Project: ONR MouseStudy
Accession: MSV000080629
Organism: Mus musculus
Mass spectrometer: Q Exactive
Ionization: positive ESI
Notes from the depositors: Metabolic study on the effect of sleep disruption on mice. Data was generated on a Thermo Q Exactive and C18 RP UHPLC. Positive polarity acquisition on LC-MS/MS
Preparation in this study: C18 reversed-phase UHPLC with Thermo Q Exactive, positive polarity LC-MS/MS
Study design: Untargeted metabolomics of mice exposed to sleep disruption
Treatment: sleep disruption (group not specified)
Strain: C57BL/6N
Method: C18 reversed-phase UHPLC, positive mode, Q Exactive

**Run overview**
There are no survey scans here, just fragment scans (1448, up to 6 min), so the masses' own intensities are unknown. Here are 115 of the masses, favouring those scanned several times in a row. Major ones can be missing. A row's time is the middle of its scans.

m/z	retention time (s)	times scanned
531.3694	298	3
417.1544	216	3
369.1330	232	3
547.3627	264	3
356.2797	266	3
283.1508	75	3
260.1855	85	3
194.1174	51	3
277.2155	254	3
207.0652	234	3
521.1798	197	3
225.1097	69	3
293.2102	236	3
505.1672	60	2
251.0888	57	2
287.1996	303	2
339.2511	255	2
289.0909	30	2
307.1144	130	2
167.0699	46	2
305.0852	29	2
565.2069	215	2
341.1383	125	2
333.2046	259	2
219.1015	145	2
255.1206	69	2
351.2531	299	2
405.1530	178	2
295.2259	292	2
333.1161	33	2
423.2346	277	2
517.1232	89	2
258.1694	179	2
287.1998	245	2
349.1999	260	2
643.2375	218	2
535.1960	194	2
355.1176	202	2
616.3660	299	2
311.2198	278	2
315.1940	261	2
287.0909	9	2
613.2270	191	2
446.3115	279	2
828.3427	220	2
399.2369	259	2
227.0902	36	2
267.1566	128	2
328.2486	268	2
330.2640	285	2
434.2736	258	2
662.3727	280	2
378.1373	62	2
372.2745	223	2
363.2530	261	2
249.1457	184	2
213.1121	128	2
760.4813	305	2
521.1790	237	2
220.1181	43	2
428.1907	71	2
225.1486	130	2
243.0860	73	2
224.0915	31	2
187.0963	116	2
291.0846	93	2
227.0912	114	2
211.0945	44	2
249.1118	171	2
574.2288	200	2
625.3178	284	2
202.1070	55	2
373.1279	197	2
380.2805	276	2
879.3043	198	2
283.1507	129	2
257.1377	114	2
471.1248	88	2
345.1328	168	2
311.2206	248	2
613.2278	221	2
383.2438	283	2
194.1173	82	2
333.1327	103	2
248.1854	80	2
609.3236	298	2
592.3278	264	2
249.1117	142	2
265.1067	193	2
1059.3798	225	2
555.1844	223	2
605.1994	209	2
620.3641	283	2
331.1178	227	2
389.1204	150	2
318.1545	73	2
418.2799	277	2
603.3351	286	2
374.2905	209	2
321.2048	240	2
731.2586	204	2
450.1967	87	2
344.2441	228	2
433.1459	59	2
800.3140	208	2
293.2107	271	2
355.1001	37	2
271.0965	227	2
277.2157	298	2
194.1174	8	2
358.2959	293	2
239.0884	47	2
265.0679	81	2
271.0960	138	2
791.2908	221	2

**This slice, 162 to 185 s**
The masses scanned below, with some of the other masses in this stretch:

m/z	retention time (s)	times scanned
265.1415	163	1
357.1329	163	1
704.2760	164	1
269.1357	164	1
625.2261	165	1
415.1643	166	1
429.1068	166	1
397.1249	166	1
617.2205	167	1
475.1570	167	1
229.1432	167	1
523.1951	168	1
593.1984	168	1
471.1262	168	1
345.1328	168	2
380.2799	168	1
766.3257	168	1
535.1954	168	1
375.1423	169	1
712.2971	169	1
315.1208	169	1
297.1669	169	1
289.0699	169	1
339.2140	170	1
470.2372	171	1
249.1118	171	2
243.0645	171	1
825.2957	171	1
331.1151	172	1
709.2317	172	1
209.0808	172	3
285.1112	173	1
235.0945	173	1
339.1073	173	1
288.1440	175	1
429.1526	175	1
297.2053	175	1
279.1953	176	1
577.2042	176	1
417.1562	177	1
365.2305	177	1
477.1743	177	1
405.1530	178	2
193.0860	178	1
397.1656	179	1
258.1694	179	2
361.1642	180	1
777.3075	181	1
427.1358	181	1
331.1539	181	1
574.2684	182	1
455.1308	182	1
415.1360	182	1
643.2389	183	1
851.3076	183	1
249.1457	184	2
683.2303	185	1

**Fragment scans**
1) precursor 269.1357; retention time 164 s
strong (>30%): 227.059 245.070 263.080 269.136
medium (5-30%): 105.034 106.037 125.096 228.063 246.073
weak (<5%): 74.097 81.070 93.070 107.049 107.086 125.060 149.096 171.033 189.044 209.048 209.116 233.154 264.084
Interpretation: Ion formula probably C12H22NaO5+. This ion alone may not settle the call. Some main peaks are unassigned, so the spectrum may be mixed.

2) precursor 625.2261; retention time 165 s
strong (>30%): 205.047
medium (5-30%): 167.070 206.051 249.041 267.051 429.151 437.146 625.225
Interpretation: Ion formula probably C31H38NaO12+.
Fragment ions:
  167.070 C9H11O3+
  205.047 C9H10NaO4+
  249.041 C12H9O6+
  267.051 C12H11O7+
  429.151 C21H26NaO8+ (C10H12O4 lost)
  437.146 C21H25O10+ (C10H13NaO2 lost)
  625.225 precursor

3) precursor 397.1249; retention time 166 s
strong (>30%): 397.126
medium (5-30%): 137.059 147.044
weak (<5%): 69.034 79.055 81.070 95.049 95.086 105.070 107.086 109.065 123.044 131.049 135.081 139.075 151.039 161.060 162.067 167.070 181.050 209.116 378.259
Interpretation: Ion formula probably C20H22NaO7+.
Fragment ions:
  69.034 C4H5O+
  79.055 C6H7+
  81.070 C6H9+
  95.049 C6H7O+
  95.086 C7H11+
  105.070 C8H9+
  107.086 C8H11+
  109.065 C7H9O+
  123.044 C7H7O2+
  131.049 C9H7O+
  135.081 C9H11O+
  139.075 C8H11O2+
  147.044 C9H7O2+
  151.039 C8H7O3+
  161.060 C10H9O2+
  162.067 C10H10O2+•
  167.070 C9H11O3+
  181.050 C9H9O4+
  209.116 C12H17O3+ (C8H5NaO4 lost)
  397.126 precursor
Ranked candidates for C20H22O7 [M+Na]+:
  Nortrachelogenin, COc1cc(CC2COC(=O)C2(O)Cc2ccc(O)c(OC)c2)ccc1O: 0.26
  Hydroxymatairesinol, COc1cc(CC2C(=O)OCC2C(O)c2ccc(O)c(OC)c2)ccc1O: 0.03
  none of these: 0.71

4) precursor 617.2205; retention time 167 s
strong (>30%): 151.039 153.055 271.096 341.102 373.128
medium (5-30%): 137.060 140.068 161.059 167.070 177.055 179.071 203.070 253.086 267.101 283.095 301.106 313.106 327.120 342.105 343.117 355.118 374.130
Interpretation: Likely formula C31H36O13 ([M+H]+, ion C31H37O13+).
Fragment ions:
  151.039 C8H7O3+
  153.055 C8H9O3+
  161.059 C10H9O2+
  167.070 C9H11O3+
  177.055 C10H9O3+
  179.071 C10H11O3+
  203.070 C12H11O3+
  253.086 C16H13O3+
  267.101 C17H15O3+
  271.096 C16H15O4+
  283.095 C17H15O4+
  301.106 C17H17O5+
  313.106 C18H17O5+
  341.102 C19H17O6+
  343.117 C19H19O6+
  355.118 C20H19O6+
  373.128 C20H21O7+

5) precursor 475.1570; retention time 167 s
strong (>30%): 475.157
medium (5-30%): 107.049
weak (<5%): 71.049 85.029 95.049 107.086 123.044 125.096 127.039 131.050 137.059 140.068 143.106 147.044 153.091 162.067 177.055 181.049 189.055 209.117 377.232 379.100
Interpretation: By mass alone: 107.086 C8H11+, 85.029 C4H5O2+, 71.049 C4H7O+. Candidate ion formulas, none certain: C24H27O10+ 0.17; C19H27N2O12+ 0.15; C22H28NaO10+ 0.09.

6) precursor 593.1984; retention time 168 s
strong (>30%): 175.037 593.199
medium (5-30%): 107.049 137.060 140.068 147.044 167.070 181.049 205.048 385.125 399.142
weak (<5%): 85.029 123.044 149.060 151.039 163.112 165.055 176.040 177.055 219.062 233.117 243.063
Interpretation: Ion formula probably C30H34NaO11+.
Fragment ions:
  85.029 C4H5O2+
  107.049 C7H7O+
  123.044 C7H7O2+
  147.044 C9H7O2+
  149.060 C9H9O2+
  151.039 C8H7O3+
  163.112 C11H15O+
  165.055 C9H9O3+
  167.070 C9H11O3+
  175.037 C8H8NaO3+
  177.055 C10H9O3+
  181.049 C9H9O4+
  205.048 C9H10NaO4+
  219.062 C10H12NaO4+
  233.117 C14H17O3+
  243.063 C12H12NaO4+
  385.125 C19H22NaO7+
  593.199 precursor

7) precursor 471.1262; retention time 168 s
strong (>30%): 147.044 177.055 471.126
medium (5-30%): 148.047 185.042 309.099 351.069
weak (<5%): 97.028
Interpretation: Likely formula C22H24O10 ([M+Na]+, ion C22H24NaO10+). Likely class: Flavonoids.
Fragment ions:
  97.028 C5H5O2+
  147.044 C9H7O2+
  177.055 C10H9O3+
  185.042 C6H10NaO5+
  351.069 C14H16NaO9+ (C8H8O lost)
  471.126 precursor

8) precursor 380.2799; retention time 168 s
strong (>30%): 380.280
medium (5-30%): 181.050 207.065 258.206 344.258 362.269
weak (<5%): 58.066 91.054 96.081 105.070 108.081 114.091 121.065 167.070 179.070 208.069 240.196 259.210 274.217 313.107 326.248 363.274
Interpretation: Likely formula C22H37NO4 ([M+H]+, ion C22H38NO4+).
Fragment ions:
  58.066 C3H8N+
  91.054 C7H7+
  96.081 C6H10N+
  105.070 C8H9+
  108.081 C7H10N+
  114.091 C6H12NO+
  121.065 C8H9O+
  167.070 C9H11O3+
  179.070 C10H11O3+
  181.050 C9H9O4+ (C13H29N lost)
  207.065 C11H11O4+
  240.196 C14H26NO2+ (C8H12O2 lost)
  258.206 C14H28NO3+ (C8H10O lost)
  274.217 C18H28NO+ (C4H10O3 lost)
  326.248 C22H32NO+ (3 H2O lost)
  344.258 C22H34NO2+ (2 H2O lost)
  362.269 C22H36NO3+ (H2O lost)
  380.280 precursor

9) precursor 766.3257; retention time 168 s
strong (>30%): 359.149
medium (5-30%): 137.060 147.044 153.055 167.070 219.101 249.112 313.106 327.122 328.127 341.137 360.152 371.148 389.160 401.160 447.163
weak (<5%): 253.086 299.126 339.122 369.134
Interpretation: Likely formula C37H48O16 ([M+NH4]+, ion C37H52NO16+). Likely class: 2-arylbenzofuran flavonoids.
Fragment ions:
  147.044 C9H7O2+
  153.055 C8H9O3+
  167.070 C9H11O3+
  219.101 C13H15O3+
  249.112 C14H17O4+
  253.086 C16H13O3+
  299.126 C18H19O4+
  313.106 C18H17O5+
  327.122 C19H19O5+
  339.122 C20H19O5+
  341.137 C20H21O5+
  359.149 C20H23O6+
  369.134 C21H21O6+
  371.148 C21H23O6+
  389.160 C21H25O7+
  401.160 C22H25O7+
  447.163 C23H27O9+

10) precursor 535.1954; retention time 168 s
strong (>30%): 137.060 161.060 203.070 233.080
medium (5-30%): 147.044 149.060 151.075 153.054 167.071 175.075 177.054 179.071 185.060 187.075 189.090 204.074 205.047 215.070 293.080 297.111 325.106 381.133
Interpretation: Ion formula probably C30H31O9+.
Fragment ions:
  147.044 C9H7O2+
  149.060 C9H9O2+
  151.075 C9H11O2+
  153.054 C8H9O3+
  161.060 C10H9O2+
  167.071 C9H11O3+
  175.075 C11H11O2+
  177.054 C10H9O3+
  179.071 C10H11O3+
  185.060 C12H9O2+
  187.075 C12H11O2+
  189.090 C12H13O2+
  203.070 C12H11O3+
  215.070 C13H11O3+
  233.080 C13H13O4+
  293.080 C18H13O4+
  297.111 C18H17O4+
  325.106 C19H17O5+
  381.133 C22H21O6+ (C8H10O3 lost)
Ranked candidates for C30H30O9 [M+H]+:
  COc1cc(C2Oc3c(OC)cc(C4Oc5c(OC)cc(C=CC=O)cc5C4CO)cc3C2CO)ccc1O: 0.20
  none of these: 0.80

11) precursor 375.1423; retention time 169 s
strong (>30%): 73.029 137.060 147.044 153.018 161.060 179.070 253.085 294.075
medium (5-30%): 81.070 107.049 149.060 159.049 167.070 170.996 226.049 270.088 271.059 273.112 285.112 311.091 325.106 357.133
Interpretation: The ion is C20H23O7+.
Fragment ions:
  73.029 C3H5O2+
  81.070 C6H9+
  107.049 C7H7O+
  147.044 C9H7O2+
  149.060 C9H9O2+
  153.018 C7H5O4+
  161.060 C10H9O2+
  167.070 C9H11O3+
  179.070 C10H11O3+ (C10H12O4 lost)
  253.085 C16H13O3+ (C4H10O4 lost)
  270.088 C16H14O4+•
  271.059 C15H11O5+ (C5H12O2 lost)
  273.112 C16H17O4+ (C4H6O3 lost)
  285.112 C17H17O4+ (C3H6O3 lost)
  294.075 C14H14O7+•
  311.091 C18H15O5+
  325.106 C19H17O5+
  357.133 C20H21O6+ (H2O lost)
Ranked candidates for C20H22O7 [M+H]+:
  COc1cc(C2Oc3c(OC)cc(C(=O)CCO)cc3C2CO)ccc1O: 0.17
  COc1cc(C2Oc3cc(C=CCO)cc(OC)c3OC2CO)ccc1O: 0.03
  none of these: 0.80

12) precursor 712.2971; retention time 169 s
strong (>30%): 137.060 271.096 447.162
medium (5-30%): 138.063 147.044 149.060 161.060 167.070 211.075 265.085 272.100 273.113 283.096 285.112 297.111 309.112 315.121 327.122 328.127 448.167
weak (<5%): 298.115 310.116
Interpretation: Likely formula C37H42O13 ([M+NH4]+, ion C37H46NO13+).
Fragment ions:
  147.044 C9H7O2+
  149.060 C9H9O2+
  161.060 C10H9O2+
  167.070 C9H11O3+
  211.075 C14H11O2+
  265.085 C17H13O3+
  271.096 C16H15O4+
  273.113 C16H17O4+
  283.096 C17H15O4+
  285.112 C17H17O4+
  297.111 C18H17O4+
  309.112 C19H17O4+
  315.121 C18H19O5+
  327.122 C19H19O5+

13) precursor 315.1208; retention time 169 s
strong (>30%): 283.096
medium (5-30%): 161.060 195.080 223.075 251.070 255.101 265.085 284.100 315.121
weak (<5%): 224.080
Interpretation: Mass differences fit CH4O to 283.096, C2H4O2 to 255.101. Candidate ion formulas, none certain: C18H19O5+ 0.24. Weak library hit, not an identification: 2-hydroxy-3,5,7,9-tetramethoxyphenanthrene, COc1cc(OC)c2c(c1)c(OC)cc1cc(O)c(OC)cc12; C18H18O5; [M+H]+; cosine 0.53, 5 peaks.

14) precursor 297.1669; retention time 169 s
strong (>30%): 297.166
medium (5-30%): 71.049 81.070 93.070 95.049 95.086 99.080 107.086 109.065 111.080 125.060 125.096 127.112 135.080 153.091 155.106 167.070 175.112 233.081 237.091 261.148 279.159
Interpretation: By mass alone: 127.112 C8H15O+, 107.086 C8H11+, 95.086 C7H11+, 93.070 C7H9+, 81.070 C6H9+, 71.049 C4H7O+.

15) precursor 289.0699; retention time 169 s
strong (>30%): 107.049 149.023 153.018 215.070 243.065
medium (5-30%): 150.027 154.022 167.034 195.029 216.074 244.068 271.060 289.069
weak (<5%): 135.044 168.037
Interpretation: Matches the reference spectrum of Dihydrokaempferol. Formula C15H12O6, ion [M+H]+, structure O=C1c2c(O)cc(O)cc2OC(c2ccc(O)cc2)C1O.
Fragment ions:
  107.049 C7H7O+ (C8H6O5 lost)
  135.044 C8H7O2+ (C7H6O4 lost)
  149.023 C8H5O3+ (C7H8O3 lost)
  153.018 C7H5O4+ (C8H8O2 lost)
  167.034 C8H7O4+ (C7H6O2 lost)
  195.029 C9H7O5+ from *C1Oc2cc(O)cc(O)c2C(=O)C1O
  215.070 C13H11O3+ (C2H2O3 lost)
  243.065 C14H11O4+ (CH2O2 lost)
  271.060 C15H11O5+ (H2O lost)
  289.069 precursor

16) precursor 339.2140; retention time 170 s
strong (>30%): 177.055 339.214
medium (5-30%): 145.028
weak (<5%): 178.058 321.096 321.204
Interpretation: Candidate ion formulas, none certain: C17H32NaO5+ 0.16.

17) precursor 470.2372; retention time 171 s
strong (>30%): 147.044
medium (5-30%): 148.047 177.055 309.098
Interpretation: Likely formula C23H32O9 ([M+NH4]+, ion C23H36NO9+). Likely class: Fatty Acyls.
Fragment ions:
  147.044 C9H7O2+
  177.055 C10H9O3+
  309.098 C15H17O7+ (C8H19NO2 lost)

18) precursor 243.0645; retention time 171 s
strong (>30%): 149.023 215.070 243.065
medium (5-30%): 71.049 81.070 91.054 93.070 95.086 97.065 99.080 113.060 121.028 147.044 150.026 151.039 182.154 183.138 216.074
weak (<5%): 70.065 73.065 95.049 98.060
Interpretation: The ion is C14H11O4+.
Fragment ions:
  91.054 C7H7+ (C7H4O4 lost)
  95.049 C6H7O+ (C8H4O3 lost)
  121.028 C7H5O2+ (C7H6O2 lost)
  147.044 C9H7O2+ (C5H4O2 lost)
  149.023 C8H5O3+ (C6H6O lost)
  151.039 C8H7O3+ (C6H4O lost)
  215.070 C13H11O3+ (CO lost)
  243.065 precursor

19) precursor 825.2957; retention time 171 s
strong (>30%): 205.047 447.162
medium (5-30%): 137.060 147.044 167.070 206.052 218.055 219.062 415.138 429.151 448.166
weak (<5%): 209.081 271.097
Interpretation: Ion formula probably C40H50NaO17+.
Fragment ions:
  147.044 C9H7O2+
  167.070 C9H11O3+
  205.047 C9H10NaO4+
  209.081 C11H13O4+
  219.062 C10H12NaO4+
  271.097 C16H15O4+

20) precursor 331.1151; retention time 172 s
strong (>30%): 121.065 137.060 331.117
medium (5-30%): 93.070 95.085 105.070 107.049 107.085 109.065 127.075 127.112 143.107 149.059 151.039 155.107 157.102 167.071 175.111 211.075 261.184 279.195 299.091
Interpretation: Ion formula probably C16H20NaO6+.
Fragment ions:
  93.070 C7H9+
  95.085 C7H11+
  105.070 C8H9+
  107.049 C7H7O+
  107.085 C8H11+
  109.065 C7H9O+
  121.065 C8H9O+
  127.075 C7H11O2+
  127.112 C8H15O+
  143.107 C8H15O2+ (C8H5NaO4 lost)
  149.059 C9H9O2+ (C7H11NaO4 lost)
  151.039 C8H7O3+ (C8H13NaO3 lost)
  155.107 C9H15O2+ (C7H5NaO4 lost)
  157.102 C12H13+ (C4H7NaO6 lost)
  167.071 C9H11O3+ (C7H9NaO3 lost)
  175.111 C12H15O+ (C4H5NaO5 lost)
  211.075 C14H11O2+
  299.091 C15H16NaO5+ (CH4O lost)
  331.117 precursor

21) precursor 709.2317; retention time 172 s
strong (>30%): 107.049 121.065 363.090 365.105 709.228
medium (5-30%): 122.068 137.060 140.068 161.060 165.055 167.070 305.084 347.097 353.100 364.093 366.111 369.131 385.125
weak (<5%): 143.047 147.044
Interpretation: [M+Na]+ of C31H42O17. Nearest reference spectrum Excelside b, CC=C1C(OC2OC(COC3OC(CO)C(O)C(O)C3O)C(O)C(O)C2O)OC=C(C(=O)OC)C1CC(=O)OCCc1ccc(O)cc1; the fit is partial, so an isomer is as likely. Belongs to Prenol lipids.
Fragment ions:
  121.065 C8H9O+
  143.047 C8H8NaO+
  165.055 C9H9O3+
  305.084 C10H18NaO9+
  353.100 C18H18NaO6+
  363.090 C12H20NaO11+
  365.105 C12H22NaO11+
  369.131 C19H22NaO6+
  385.125 C19H22NaO7+
  709.228 precursor

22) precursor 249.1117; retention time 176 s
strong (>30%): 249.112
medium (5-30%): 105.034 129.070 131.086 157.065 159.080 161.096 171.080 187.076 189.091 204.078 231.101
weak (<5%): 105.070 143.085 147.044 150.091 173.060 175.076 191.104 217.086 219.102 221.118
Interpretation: The ion is C14H17O4+.
Fragment ions:
  105.034 C7H5O+ (C7H12O3 lost)
  105.070 C8H9+ (C6H8O4 lost)
  129.070 C10H9+ (C4H8O4 lost)
  131.086 C10H11+ (C4H6O4 lost)
  143.085 C11H11+ (C3H6O4 lost)
  147.044 C9H7O2+ (C5H10O2 lost)
  157.065 C11H9O+ (C3H8O3 lost)
  159.080 C11H11O+ (C3H6O3 lost)
  161.096 C11H13O+ (C3H4O3 lost)
  171.080 C12H11O+ (C2H6O3 lost)
  173.060 C11H9O2+ (C3H8O2 lost)
  175.076 C11H11O2+ (C3H6O2 lost)
  187.076 C12H11O2+ (C2H6O2 lost)
  189.091 C12H13O2+ (C2H4O2 lost)
  204.078 C12H12O3+•
  217.086 C13H13O3+ (CH4O lost)
  219.102 C13H15O3+ (CH2O lost)
  221.118 C13H17O3+ (CO lost)
  231.101 C14H15O3+ (H2O lost)
  249.112 precursor

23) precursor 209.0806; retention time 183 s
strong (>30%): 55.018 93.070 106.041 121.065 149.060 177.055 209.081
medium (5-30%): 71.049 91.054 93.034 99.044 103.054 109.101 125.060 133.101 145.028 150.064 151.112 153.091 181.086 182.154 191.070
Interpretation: The ion is C11H13O4+.
Fragment ions:
  55.018 C3H3O+ (C8H10O3 lost)
  71.049 C4H7O+ (C7H6O3 lost)
  91.054 C7H7+ (C4H6O4 lost)
  93.034 C6H5O+ (C5H8O3 lost)
  93.070 C7H9+ (C4H4O4 lost)
  99.044 C5H7O2+ (C6H6O2 lost)
  103.054 C8H7+ (C3H6O4 lost)
  106.041 C7H6O+•
  109.101 C8H13+ (C3O4 lost)
  121.065 C8H9O+ (C3H4O3 lost)
  125.060 C7H9O2+ (C4H4O2 lost)
  145.028 C9H5O2+
  149.060 C9H9O2+ (C2H4O2 lost)
  153.091 C9H13O2+ (C2O2 lost)
  177.055 C10H9O3+ (CH4O lost)
  181.086 C10H13O3+ (CO lost)
  191.070 C11H11O3+ (H2O lost)
  209.081 precursor

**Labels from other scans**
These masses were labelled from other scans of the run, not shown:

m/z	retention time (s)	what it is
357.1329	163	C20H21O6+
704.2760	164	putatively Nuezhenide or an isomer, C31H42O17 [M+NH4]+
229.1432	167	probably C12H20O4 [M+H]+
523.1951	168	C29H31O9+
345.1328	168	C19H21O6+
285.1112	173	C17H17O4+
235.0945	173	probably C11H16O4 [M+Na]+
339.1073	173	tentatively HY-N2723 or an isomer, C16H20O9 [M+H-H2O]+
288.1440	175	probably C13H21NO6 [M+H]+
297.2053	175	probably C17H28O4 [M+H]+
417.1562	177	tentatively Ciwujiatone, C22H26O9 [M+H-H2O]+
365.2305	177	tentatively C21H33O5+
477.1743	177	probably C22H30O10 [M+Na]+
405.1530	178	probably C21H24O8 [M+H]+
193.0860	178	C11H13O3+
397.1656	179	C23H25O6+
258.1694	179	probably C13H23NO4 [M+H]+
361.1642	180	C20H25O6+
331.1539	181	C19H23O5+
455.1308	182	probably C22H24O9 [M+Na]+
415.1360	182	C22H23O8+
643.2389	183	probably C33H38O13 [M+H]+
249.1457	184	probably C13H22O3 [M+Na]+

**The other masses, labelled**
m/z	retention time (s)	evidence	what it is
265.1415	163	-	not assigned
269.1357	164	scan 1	tentatively C12H22NaO5+ (the spectrum may be mixed)
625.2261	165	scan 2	tentatively C31H38NaO12+
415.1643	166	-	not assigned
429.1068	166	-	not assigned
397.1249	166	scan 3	tentatively C20H22NaO7+
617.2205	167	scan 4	probably C31H36O13 [M+H]+
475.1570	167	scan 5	not assigned
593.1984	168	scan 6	tentatively C30H34NaO11+
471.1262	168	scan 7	probably C22H24O10 [M+Na]+
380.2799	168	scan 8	probably C22H37NO4 [M+H]+
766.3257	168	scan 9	probably C37H48O16 [M+NH4]+
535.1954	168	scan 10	tentatively C30H31O9+
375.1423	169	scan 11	C20H23O7+, in a PEG-type series, so probably a contaminant
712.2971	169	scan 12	probably C37H42O13 [M+NH4]+
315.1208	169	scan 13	not assigned
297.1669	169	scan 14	not assigned
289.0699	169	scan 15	putatively Dihydrokaempferol, C15H12O6 [M+H]+
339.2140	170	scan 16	not assigned
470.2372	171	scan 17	probably C23H32O9 [M+NH4]+
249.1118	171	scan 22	C14H17O4+
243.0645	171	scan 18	C14H11O4+, in a PEG-type series, so probably a contaminant
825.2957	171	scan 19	tentatively C40H50NaO17+
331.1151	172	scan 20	tentatively C16H20NaO6+, in a PEG-type series, so probably a contaminant
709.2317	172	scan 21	tentatively Excelside b or an isomer, C31H42O17 [M+Na]+
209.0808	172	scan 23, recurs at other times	C11H13O4+ (perhaps background, or a peak's tail)
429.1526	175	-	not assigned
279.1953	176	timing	probably [M+H-H2O]+ of the molecule that gives 297.2053 (C17H28O4)
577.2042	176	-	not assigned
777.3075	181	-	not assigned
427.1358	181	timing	probably [M+Na]+ of the molecule that gives 405.1530 (C21H24O8)
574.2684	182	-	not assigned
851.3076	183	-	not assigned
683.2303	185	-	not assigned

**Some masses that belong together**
- At 175 s, 2 masses probably come from one molecule, C17H28O4: 297.2053 [M+H]+ and 279.1953 [M+H-H2O]+.
- At 178 s, 2 masses probably come from one molecule, C21H24O8: 405.1530 [M+H]+ and 427.1358 [M+Na]+.